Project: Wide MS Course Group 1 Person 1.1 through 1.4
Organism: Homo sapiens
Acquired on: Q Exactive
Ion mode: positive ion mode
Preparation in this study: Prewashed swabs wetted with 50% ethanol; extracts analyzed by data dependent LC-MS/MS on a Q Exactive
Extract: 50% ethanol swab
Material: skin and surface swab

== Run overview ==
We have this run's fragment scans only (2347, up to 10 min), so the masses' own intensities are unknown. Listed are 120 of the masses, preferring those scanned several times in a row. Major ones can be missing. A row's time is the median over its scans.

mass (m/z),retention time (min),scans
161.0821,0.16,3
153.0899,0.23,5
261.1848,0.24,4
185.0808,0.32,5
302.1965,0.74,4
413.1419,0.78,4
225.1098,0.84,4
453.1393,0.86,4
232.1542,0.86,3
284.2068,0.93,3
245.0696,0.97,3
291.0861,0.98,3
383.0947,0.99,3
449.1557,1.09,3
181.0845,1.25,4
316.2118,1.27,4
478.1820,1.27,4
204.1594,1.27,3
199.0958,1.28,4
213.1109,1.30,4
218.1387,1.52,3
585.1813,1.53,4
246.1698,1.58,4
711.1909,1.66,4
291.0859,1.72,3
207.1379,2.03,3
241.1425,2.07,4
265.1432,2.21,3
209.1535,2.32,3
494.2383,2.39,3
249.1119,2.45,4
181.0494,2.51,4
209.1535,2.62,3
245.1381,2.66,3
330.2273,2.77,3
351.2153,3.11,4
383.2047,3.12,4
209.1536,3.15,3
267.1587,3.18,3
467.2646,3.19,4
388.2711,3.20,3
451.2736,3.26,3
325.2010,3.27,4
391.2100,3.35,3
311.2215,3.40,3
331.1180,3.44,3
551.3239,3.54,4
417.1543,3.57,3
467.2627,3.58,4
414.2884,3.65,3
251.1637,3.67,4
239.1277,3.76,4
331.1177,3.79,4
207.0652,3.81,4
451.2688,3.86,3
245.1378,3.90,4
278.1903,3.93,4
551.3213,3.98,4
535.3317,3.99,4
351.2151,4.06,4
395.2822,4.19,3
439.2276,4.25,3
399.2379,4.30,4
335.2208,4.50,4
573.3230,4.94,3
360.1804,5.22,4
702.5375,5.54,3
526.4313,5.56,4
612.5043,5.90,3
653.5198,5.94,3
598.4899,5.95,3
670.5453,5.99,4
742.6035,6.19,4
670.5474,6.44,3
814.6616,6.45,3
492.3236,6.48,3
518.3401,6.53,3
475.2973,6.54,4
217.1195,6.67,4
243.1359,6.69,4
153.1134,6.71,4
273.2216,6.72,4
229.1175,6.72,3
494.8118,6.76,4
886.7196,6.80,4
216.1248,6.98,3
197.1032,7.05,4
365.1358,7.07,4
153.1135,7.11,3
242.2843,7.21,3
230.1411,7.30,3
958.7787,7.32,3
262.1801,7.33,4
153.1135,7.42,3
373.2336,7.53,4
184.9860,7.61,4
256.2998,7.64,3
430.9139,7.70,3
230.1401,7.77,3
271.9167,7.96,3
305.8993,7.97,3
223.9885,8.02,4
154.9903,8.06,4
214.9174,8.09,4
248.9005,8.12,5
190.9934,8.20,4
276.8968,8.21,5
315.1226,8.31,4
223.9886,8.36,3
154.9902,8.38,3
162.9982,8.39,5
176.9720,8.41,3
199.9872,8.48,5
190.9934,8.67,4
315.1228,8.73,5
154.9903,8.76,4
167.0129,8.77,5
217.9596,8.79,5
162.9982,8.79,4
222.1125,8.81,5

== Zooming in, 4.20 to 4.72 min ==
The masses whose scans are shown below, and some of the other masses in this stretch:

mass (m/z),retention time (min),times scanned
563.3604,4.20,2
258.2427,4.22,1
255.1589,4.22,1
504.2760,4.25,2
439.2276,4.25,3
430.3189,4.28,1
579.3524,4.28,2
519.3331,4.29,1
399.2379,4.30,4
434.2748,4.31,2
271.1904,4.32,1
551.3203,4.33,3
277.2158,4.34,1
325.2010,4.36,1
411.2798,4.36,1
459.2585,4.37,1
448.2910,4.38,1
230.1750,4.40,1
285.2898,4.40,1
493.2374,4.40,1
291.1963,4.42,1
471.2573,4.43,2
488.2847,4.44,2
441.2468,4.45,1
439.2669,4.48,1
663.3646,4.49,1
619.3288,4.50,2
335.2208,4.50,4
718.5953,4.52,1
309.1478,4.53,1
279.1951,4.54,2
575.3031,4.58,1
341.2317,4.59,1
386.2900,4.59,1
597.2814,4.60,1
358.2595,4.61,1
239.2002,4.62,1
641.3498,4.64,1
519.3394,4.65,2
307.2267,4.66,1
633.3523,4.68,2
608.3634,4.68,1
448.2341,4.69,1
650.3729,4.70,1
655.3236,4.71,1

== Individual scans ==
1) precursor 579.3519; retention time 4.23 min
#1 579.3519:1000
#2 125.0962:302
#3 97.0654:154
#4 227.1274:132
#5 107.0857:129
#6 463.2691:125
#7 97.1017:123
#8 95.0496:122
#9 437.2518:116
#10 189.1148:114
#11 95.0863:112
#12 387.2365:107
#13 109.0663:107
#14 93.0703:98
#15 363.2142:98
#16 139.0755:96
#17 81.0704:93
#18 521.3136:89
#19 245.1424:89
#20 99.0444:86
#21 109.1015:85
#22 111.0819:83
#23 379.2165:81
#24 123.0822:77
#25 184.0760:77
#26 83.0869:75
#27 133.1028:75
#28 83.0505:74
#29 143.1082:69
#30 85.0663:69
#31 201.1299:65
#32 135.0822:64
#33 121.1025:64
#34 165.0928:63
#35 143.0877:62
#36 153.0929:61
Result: Ion formula probably C32H51O9+. A better scan would help confirm this.

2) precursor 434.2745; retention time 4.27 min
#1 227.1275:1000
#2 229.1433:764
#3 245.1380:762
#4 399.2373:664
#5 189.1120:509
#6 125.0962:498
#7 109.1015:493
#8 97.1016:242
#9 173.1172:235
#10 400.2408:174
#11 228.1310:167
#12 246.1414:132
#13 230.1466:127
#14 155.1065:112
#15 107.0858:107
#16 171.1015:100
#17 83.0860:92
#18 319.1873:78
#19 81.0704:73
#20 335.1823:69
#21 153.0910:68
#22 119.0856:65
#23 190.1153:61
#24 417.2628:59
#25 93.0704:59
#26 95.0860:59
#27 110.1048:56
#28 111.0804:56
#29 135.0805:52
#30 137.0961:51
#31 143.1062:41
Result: Ion C21H40NO8+, likely [M+NH4]+ of C21H36O8; structure open. (p = 0.99).
Peak assignments:
  m/z 81.0704 C6H9+
  m/z 83.0860 C6H11+
  m/z 93.0704 C7H9+
  m/z 95.0860 C7H11+
  m/z 97.1016 C7H13+
  m/z 107.0858 C8H11+
  m/z 109.1015 C8H13+
  m/z 111.0804 C7H11O+
  m/z 119.0856 C9H11+
  m/z 137.0961 C9H13O+
  m/z 143.1062 C8H15O2+
  m/z 153.0910 C9H13O2+
  m/z 155.1065 C9H15O2+
  m/z 171.1015 C9H15O3+
  m/z 173.1172 C9H17O3+
  m/z 189.1120 C9H17O4+
  m/z 227.1275 C12H19O4+
  m/z 229.1433 C12H21O4+
  m/z 245.1380 C12H21O5+
  m/z 399.2373 C21H35O7+

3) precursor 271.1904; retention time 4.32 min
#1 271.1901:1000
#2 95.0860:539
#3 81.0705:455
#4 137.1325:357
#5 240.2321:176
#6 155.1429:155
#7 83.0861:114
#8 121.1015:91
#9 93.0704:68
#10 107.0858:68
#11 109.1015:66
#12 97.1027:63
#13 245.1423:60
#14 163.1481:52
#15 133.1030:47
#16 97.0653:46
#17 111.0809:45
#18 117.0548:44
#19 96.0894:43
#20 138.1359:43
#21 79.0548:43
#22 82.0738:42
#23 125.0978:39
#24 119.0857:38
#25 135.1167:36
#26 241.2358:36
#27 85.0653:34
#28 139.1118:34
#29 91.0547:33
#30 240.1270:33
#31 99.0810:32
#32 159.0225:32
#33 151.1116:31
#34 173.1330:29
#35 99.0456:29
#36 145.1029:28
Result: Ion C15H27O4+, likely [M+H]+ of C15H26O4; structure open. (p = 0.85).
Peak assignments:
  m/z 79.0548 C6H7+
  m/z 81.0705 C6H9+
  m/z 83.0861 C6H11+
  m/z 85.0653 C5H9O+
  m/z 91.0547 C7H7+
  m/z 93.0704 C7H9+
  m/z 95.0860 C7H11+
  m/z 97.0653 C6H9O+
  m/z 99.0810 C6H11O+
  m/z 107.0858 C8H11+
  m/z 109.1015 C8H13+
  m/z 111.0809 C7H11O+
  m/z 117.0548 C5H9O3+
  m/z 119.0857 C9H11+
  m/z 121.1015 C9H13+
  m/z 135.1167 C10H15+
  m/z 137.1325 C10H17+
  m/z 139.1118 C9H15O+
  m/z 151.1116 C10H15O+
  m/z 155.1429 C10H19O+
  m/z 163.1481 C12H19+
  m/z 173.1330 C13H17+
  m/z 271.1901 C15H27O4+ precursor

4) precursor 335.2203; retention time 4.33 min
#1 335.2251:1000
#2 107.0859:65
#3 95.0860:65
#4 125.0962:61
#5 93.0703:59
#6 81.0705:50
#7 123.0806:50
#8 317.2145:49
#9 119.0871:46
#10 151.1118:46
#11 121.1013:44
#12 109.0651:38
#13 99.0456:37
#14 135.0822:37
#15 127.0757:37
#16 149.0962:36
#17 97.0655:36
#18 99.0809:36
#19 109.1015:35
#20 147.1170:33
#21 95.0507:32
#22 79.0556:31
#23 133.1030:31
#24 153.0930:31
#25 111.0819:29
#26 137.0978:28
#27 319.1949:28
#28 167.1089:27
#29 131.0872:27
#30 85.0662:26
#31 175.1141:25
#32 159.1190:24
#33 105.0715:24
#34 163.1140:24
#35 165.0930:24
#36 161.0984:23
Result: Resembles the [M+H-H2O]+ spectrum of FA 18:3;O2 (m/z 293.2111); the precursor differs by +C2H2O. That gives C20H31O4+. The scaffold is a hypothesis.
Peak assignments:
  m/z 81.0705 C6H9+
  m/z 93.0703 C7H9+
  m/z 95.0860 C7H11+
  m/z 97.0655 C6H9O+
  m/z 107.0859 C8H11+
  m/z 109.0651 C7H9O+
  m/z 109.1015 C8H13+
  m/z 121.1013 C9H13+
  m/z 127.0757 C7H11O2+
  m/z 147.1170 C11H15+
  m/z 149.0962 C10H13O+
  m/z 151.1118 C10H15O+
  m/z 335.2251 C20H31O4+ precursor

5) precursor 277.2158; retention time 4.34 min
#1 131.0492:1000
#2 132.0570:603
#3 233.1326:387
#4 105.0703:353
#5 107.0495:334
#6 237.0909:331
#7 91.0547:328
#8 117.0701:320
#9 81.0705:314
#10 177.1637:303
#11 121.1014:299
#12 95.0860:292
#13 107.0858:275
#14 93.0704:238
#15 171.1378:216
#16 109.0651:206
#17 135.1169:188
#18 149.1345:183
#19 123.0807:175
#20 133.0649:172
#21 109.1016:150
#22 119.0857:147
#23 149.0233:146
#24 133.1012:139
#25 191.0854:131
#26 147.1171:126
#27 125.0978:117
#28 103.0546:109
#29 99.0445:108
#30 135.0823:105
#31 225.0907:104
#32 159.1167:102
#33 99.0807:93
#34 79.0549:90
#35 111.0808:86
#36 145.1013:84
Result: Composition C18H29O2+; not identified further. (p = 1.00).
Peak assignments:
  m/z 79.0549 C6H7+
  m/z 81.0705 C6H9+
  m/z 91.0547 C7H7+
  m/z 93.0704 C7H9+
  m/z 95.0860 C7H11+
  m/z 99.0445 C5H7O2+
  m/z 99.0807 C6H11O+
  m/z 103.0546 C8H7+
  m/z 105.0703 C8H9+
  m/z 107.0495 C7H7O+
  m/z 107.0858 C8H11+
  m/z 109.0651 C7H9O+
  m/z 109.1016 C8H13+
  m/z 111.0808 C7H11O+
  m/z 117.0701 C9H9+
  m/z 119.0857 C9H11+
  m/z 121.1014 C9H13+
  m/z 131.0492 C9H7O+
  m/z 132.0570 C9H8O+•
  m/z 133.0649 C9H9O+
  m/z 133.1012 C10H13+
  m/z 135.1169 C10H15+
  m/z 145.1013 C11H13+
  m/z 147.1171 C11H15+
  m/z 159.1167 C12H15+
  m/z 171.1378 C10H19O2+
  m/z 177.1637 C13H21+

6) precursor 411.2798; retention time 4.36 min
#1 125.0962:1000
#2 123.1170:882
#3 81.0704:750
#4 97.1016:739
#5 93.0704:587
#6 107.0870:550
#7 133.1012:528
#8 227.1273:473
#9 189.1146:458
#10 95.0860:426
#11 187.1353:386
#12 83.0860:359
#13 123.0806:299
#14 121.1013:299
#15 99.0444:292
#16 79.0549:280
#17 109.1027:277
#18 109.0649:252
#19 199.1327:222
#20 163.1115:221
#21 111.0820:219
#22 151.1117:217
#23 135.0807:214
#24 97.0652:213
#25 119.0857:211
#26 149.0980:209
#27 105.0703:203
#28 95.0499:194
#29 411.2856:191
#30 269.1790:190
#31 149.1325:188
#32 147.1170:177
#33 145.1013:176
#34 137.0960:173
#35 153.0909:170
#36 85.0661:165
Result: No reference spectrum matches. No formula scored well. Low-mass fragments fit 149.1325 C11H17+, 147.1170 C11H15+, 145.1013 C11H13+, 133.1012 C10H13+, 123.1170 C9H15+, 121.1013 C9H13+, 119.0857 C9H11+, 109.0649 C7H9O+, 105.0703 C8H9+, 99.0444 C5H7O2+, 97.1016 C7H13+, 97.0652 C6H9O+, 95.0860 C7H11+, 95.0499 C6H7O+, 93.0704 C7H9+, 83.0860 C6H11+, 81.0704 C6H9+, 79.0549 C6H7+.

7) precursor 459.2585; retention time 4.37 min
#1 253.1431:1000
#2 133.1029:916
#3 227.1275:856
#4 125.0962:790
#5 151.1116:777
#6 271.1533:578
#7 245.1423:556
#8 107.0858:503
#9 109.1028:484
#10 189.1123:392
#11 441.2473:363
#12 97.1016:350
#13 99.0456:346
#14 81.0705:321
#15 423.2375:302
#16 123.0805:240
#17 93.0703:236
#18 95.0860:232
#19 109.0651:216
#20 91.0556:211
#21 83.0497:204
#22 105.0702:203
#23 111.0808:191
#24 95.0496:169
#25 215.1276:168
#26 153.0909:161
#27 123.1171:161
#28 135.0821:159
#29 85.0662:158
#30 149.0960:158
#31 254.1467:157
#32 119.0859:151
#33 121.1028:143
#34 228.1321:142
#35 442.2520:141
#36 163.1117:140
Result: Composition C23H39O9+; not identified further. (p = 0.96).
Peak assignments:
  m/z 81.0705 C6H9+
  m/z 83.0497 C5H7O+
  m/z 93.0703 C7H9+
  m/z 95.0496 C6H7O+
  m/z 95.0860 C7H11+
  m/z 97.1016 C7H13+
  m/z 105.0702 C8H9+
  m/z 107.0858 C8H11+
  m/z 109.0651 C7H9O+
  m/z 111.0808 C7H11O+
  m/z 119.0859 C9H11+
  m/z 123.1171 C9H15+
  m/z 149.0960 C10H13O+
  m/z 151.1116 C10H15O+
  m/z 153.0909 C9H13O2+
  m/z 163.1117 C11H15O+
  m/z 189.1123 C9H17O4+
  m/z 215.1276 C11H19O4+
  m/z 227.1275 C12H19O4+
  m/z 253.1431 C14H21O4+
  m/z 271.1533 C14H23O5+
  m/z 423.2375 C23H35O7+
  m/z 441.2473 C23H37O8+

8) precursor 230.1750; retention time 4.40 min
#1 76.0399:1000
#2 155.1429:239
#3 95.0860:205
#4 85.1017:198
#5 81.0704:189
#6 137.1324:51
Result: Level 3: C12H23NO3 | [M+H]+ | Gly-C10:0 or isomer | CCCCCCCCCC(=O)NCC(=O)O. Class: Organic acids and derivatives / Carboxylic acids and derivatives.
Peak assignments:
  m/z 76.0399 C2H6NO2+
  m/z 81.0704 C6H9+
  m/z 85.1017 C6H13+
  m/z 95.0860 C7H11+
  m/z 137.1324 C10H17+
  m/z 155.1429 C10H19O+

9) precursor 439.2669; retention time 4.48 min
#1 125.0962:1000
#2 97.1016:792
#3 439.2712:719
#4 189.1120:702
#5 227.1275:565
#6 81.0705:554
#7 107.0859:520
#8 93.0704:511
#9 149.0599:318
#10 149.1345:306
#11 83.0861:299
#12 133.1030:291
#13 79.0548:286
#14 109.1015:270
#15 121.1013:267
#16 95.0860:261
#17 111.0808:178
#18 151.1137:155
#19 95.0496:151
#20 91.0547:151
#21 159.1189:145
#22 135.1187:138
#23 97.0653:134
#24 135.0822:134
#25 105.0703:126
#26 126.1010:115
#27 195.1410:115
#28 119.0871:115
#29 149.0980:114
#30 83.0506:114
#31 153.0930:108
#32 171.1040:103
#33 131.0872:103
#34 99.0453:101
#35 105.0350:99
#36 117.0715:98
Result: Ion formula probably C24H39O7+. (p = 0.74).
Peak assignments:
  m/z 79.0548 C6H7+
  m/z 81.0705 C6H9+
  m/z 83.0861 C6H11+
  m/z 91.0547 C7H7+
  m/z 93.0704 C7H9+
  m/z 95.0496 C6H7O+
  m/z 95.0860 C7H11+
  m/z 97.0653 C6H9O+
  m/z 97.1016 C7H13+
  m/z 105.0703 C8H9+
  m/z 107.0859 C8H11+
  m/z 109.1015 C8H13+
  m/z 111.0808 C7H11O+
  m/z 121.1013 C9H13+
  m/z 149.0599 C9H9O2+
  m/z 189.1120 C9H17O4+
  m/z 227.1275 C12H19O4+
  m/z 439.2712 C24H39O7+ precursor

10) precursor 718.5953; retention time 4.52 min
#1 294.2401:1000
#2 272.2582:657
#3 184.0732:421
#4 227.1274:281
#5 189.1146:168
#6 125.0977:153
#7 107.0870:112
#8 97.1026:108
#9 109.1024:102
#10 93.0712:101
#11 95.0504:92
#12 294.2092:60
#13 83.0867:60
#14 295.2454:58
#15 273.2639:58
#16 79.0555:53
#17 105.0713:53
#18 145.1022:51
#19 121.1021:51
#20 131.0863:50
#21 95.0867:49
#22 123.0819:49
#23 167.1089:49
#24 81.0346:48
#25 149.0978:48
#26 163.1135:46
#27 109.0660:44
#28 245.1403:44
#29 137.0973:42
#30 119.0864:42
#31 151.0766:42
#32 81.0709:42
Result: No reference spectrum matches. No formula scored well. Low-mass fragments fit 145.1022 C11H13+, 121.1021 C9H13+.

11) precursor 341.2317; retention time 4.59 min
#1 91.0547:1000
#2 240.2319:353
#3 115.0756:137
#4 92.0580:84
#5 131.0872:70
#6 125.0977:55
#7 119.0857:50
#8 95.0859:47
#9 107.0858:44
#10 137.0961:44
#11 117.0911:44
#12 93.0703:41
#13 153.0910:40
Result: Ion C19H33O5+, likely [M+H]+ of C19H32O5; structure open. (p = 0.88). Class: Benzene and substituted derivatives.
Peak assignments:
  m/z 91.0547 C7H7+
  m/z 93.0703 C7H9+
  m/z 95.0859 C7H11+
  m/z 107.0858 C8H11+
  m/z 115.0756 C6H11O2+
  m/z 117.0911 C6H13O2+
  m/z 119.0857 C9H11+
  m/z 137.0961 C9H13O+
  m/z 153.0910 C9H13O2+

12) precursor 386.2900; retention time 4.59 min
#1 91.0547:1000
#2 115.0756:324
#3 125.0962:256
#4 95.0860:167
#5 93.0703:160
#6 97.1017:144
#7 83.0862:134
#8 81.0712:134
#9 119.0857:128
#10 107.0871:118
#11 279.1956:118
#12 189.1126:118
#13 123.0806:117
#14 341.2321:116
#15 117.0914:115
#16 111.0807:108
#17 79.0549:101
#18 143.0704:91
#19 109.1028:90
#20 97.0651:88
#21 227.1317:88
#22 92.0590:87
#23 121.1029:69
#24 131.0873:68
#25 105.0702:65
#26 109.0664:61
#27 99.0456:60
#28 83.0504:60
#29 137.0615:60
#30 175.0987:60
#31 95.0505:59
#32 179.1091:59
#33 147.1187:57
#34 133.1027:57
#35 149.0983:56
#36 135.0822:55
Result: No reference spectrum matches. Formula candidates: C21H40NO5+ 0.76. Assuming C21H40NO5+: fragments: 341.2321 C19H33O5+, 189.1126 C9H17O4+, 143.0704 C7H11O3+, 119.0857 C9H11+, 117.0914 C6H13O2+, 115.0756 C6H11O2+, 111.0807 C7H11O+, 105.0702 C8H9+, 97.1017 C7H13+, 97.0651 C6H9O+, 95.0860 C7H11+, 93.0703 C7H9+, 91.0547 C7H7+, 83.0862 C6H11+, 79.0549 C6H7+. Losses from the precursor: C2H7N to 341.2321.

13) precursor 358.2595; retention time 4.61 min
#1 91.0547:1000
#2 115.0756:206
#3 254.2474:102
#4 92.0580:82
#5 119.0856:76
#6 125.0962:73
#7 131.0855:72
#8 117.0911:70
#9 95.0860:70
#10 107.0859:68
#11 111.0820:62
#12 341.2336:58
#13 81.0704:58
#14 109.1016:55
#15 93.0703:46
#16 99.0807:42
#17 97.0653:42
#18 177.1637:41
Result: Comes out with scan 11, and together they fit one molecule, C19H32O5, as [M+H]+ there and [M+NH4]+ here. From this scan alone: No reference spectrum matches. Formula candidates: C19H36NO5+ 0.80. Assuming C19H36NO5+: fragment formulas: 341.2336 C19H33O5+, 254.2474 C16H32NO+, 177.1637 C13H21+, 131.0855 C10H11+, 119.0856 C9H11+, 117.0911 C6H13O2+, 115.0756 C6H11O2+, 109.1016 C8H13+, 107.0859 C8H11+, 99.0807 C6H11O+, 97.0653 C6H9O+, 95.0860 C7H11+, 93.0703 C7H9+, 91.0547 C7H7+, 81.0704 C6H9+.

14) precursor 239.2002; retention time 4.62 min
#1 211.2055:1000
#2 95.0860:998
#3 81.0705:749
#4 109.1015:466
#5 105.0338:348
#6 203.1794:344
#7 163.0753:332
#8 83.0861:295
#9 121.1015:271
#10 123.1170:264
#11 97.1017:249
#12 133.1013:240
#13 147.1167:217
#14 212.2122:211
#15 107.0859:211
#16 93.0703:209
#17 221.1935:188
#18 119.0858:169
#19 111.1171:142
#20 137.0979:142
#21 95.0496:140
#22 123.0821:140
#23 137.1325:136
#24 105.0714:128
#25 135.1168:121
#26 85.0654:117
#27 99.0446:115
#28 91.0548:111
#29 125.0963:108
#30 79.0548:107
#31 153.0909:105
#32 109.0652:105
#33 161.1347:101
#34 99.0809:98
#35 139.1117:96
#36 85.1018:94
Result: Composition C15H27O2+; not identified further. (p = 1.00).
Peak assignments:
  m/z 79.0548 C6H7+
  m/z 81.0705 C6H9+
  m/z 83.0861 C6H11+
  m/z 85.0654 C5H9O+
  m/z 85.1018 C6H13+
  m/z 91.0548 C7H7+
  m/z 93.0703 C7H9+
  m/z 95.0496 C6H7O+
  m/z 95.0860 C7H11+
  m/z 97.1017 C7H13+
  m/z 99.0446 C5H7O2+
  m/z 99.0809 C6H11O+
  m/z 107.0859 C8H11+
  m/z 109.0652 C7H9O+
  m/z 109.1015 C8H13+
  m/z 111.1171 C8H15+
  m/z 119.0858 C9H11+
  m/z 121.1015 C9H13+
  m/z 123.1170 C9H15+
  m/z 135.1168 C10H15+
  m/z 137.1325 C10H17+
  m/z 139.1117 C9H15O+
  m/z 153.0909 C9H13O2+
  m/z 203.1794 C15H23+
  m/z 211.2055 C14H27O+

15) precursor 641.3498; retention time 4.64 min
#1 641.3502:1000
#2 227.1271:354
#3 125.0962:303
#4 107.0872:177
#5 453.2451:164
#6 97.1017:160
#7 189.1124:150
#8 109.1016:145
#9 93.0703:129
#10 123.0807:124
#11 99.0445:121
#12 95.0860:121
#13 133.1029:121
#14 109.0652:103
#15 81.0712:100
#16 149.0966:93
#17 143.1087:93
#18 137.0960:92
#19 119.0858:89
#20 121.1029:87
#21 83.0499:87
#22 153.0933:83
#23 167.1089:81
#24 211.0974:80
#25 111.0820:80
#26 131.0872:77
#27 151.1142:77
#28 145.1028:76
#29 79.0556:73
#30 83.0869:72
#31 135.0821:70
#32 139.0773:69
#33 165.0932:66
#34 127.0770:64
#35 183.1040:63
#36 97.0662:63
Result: Ion formula probably C31H54NaO12+.
Peak assignments:
  m/z 83.0499 C5H7O+
  m/z 93.0703 C7H9+
  m/z 95.0860 C7H11+
  m/z 97.1017 C7H13+
  m/z 99.0445 C5H7O2+
  m/z 109.0652 C7H9O+
  m/z 109.1016 C8H13+
  m/z 119.0858 C9H11+
  m/z 137.0960 C9H13O+
  m/z 149.0966 C10H13O+
  m/z 189.1124 C9H17O4+
  m/z 211.0974 C11H15O4+
  m/z 227.1271 C12H19O4+
  m/z 453.2451 C22H38NaO8+
  m/z 641.3502 C31H54NaO12+ precursor

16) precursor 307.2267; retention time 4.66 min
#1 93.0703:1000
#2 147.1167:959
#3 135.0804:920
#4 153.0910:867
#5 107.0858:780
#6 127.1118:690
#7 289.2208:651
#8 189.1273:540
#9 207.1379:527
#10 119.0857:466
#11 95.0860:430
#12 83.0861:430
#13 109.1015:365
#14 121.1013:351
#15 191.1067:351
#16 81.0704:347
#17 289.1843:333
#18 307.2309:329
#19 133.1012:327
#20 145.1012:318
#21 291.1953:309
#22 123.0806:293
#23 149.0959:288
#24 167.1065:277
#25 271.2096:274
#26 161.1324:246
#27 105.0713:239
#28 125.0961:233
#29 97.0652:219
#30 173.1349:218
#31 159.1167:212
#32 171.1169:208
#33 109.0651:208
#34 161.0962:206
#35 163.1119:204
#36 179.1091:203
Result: Ion C19H31O3+, likely [M+H]+ of C19H30O3; structure open. (p = 0.80).
Peak assignments:
  m/z 81.0704 C6H9+
  m/z 83.0861 C6H11+
  m/z 93.0703 C7H9+
  m/z 95.0860 C7H11+
  m/z 97.0652 C6H9O+
  m/z 107.0858 C8H11+
  m/z 109.0651 C7H9O+
  m/z 109.1015 C8H13+
  m/z 119.0857 C9H11+
  m/z 121.1013 C9H13+
  m/z 127.1118 C8H15O+
  m/z 133.1012 C10H13+
  m/z 145.1012 C11H13+
  m/z 147.1167 C11H15+
  m/z 149.0959 C10H13O+
  m/z 153.0910 C9H13O2+
  m/z 159.1167 C12H15+
  m/z 161.0962 C11H13O+
  m/z 161.1324 C12H17+
  m/z 163.1119 C11H15O+
  m/z 167.1065 C10H15O2+
  m/z 189.1273 C13H17O+
  m/z 191.1067 C12H15O2+
  m/z 207.1379 C13H19O2+
  m/z 291.1953 C18H27O3+

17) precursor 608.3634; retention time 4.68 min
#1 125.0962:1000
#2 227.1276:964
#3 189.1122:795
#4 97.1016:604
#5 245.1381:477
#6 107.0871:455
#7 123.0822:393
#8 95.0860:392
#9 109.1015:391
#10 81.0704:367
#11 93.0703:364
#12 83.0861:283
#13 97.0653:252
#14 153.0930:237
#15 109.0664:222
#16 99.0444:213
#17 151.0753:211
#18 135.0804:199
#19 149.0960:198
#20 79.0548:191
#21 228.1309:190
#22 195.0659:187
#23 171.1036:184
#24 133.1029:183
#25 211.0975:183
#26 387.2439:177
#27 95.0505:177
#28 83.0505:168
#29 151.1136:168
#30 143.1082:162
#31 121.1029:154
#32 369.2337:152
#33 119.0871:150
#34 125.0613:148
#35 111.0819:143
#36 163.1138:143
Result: Ion formula probably C29H54NO12+.
Peak assignments:
  m/z 79.0548 C6H7+
  m/z 81.0704 C6H9+
  m/z 83.0861 C6H11+
  m/z 93.0703 C7H9+
  m/z 95.0860 C7H11+
  m/z 97.0653 C6H9O+
  m/z 97.1016 C7H13+
  m/z 99.0444 C5H7O2+
  m/z 109.1015 C8H13+
  m/z 149.0960 C10H13O+
  m/z 151.0753 C9H11O2+
  m/z 171.1036 C12H13N+•
  m/z 189.1122 C9H17O4+
  m/z 195.0659 C10H11O4+
  m/z 211.0975 C11H15O4+
  m/z 227.1276 C12H19O4+
  m/z 245.1381 C12H21O5+

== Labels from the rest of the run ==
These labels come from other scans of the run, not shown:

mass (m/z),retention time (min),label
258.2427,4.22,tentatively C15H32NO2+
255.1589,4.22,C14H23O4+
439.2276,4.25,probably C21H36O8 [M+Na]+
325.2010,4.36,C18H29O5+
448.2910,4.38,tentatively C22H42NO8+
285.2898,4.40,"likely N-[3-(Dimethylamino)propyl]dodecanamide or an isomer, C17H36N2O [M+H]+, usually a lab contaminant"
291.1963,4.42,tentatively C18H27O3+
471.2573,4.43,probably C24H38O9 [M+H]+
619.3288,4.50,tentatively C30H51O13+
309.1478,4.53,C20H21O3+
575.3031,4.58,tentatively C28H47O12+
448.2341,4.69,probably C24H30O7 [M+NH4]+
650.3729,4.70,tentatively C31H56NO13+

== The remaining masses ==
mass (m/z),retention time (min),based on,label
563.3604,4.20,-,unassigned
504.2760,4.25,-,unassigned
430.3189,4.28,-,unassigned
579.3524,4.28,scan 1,tentatively C32H51O9+
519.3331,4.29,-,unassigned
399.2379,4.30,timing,probably [M+H-H2O]+ of the molecule that gives 434.2748 (C21H36O8)
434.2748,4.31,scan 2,probably C21H36O8 [M+NH4]+
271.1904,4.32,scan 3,probably C15H26O4 [M+H]+
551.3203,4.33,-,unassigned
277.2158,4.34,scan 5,C18H29O2+
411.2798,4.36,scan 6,unassigned
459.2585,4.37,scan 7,C23H39O9+
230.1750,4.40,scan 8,"tentatively Gly-C10:0 or an isomer, C12H23NO3 [M+H]+"
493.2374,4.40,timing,probably [M+Na]+ of the molecule that gives 471.2573 (C24H38O9)
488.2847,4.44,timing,probably [M+NH4]+ of the molecule that gives 471.2573 (C24H38O9)
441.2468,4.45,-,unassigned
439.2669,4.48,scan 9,tentatively C24H39O7+
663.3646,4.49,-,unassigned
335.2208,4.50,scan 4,C20H31O4+
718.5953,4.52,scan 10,unassigned
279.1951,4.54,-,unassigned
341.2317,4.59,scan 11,probably C19H32O5 [M+H]+
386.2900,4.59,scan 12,unassigned
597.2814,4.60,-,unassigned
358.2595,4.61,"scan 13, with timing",probably [M+NH4]+ of the molecule that gives 341.2317 (C19H32O5)
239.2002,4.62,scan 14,C15H27O2+
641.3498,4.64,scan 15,tentatively C31H54NaO12+
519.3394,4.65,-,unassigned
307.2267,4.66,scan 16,probably C19H30O3 [M+H]+
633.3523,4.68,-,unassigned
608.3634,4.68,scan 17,tentatively C29H54NO12+
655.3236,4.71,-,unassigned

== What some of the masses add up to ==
- At 4.31 min, 2 masses probably come from one molecule, C21H36O8: 434.2748 [M+NH4]+ and 399.2379 [M+H-H2O]+.
- At 4.43 min, 3 masses probably come from one molecule, C24H38O9: 471.2573 [M+H]+, 493.2374 [M+Na]+ and 488.2847 [M+NH4]+.
- At 4.59 min, 2 masses probably come from one molecule, C19H32O5: 341.2317 [M+H]+ and 358.2595 [M+NH4]+.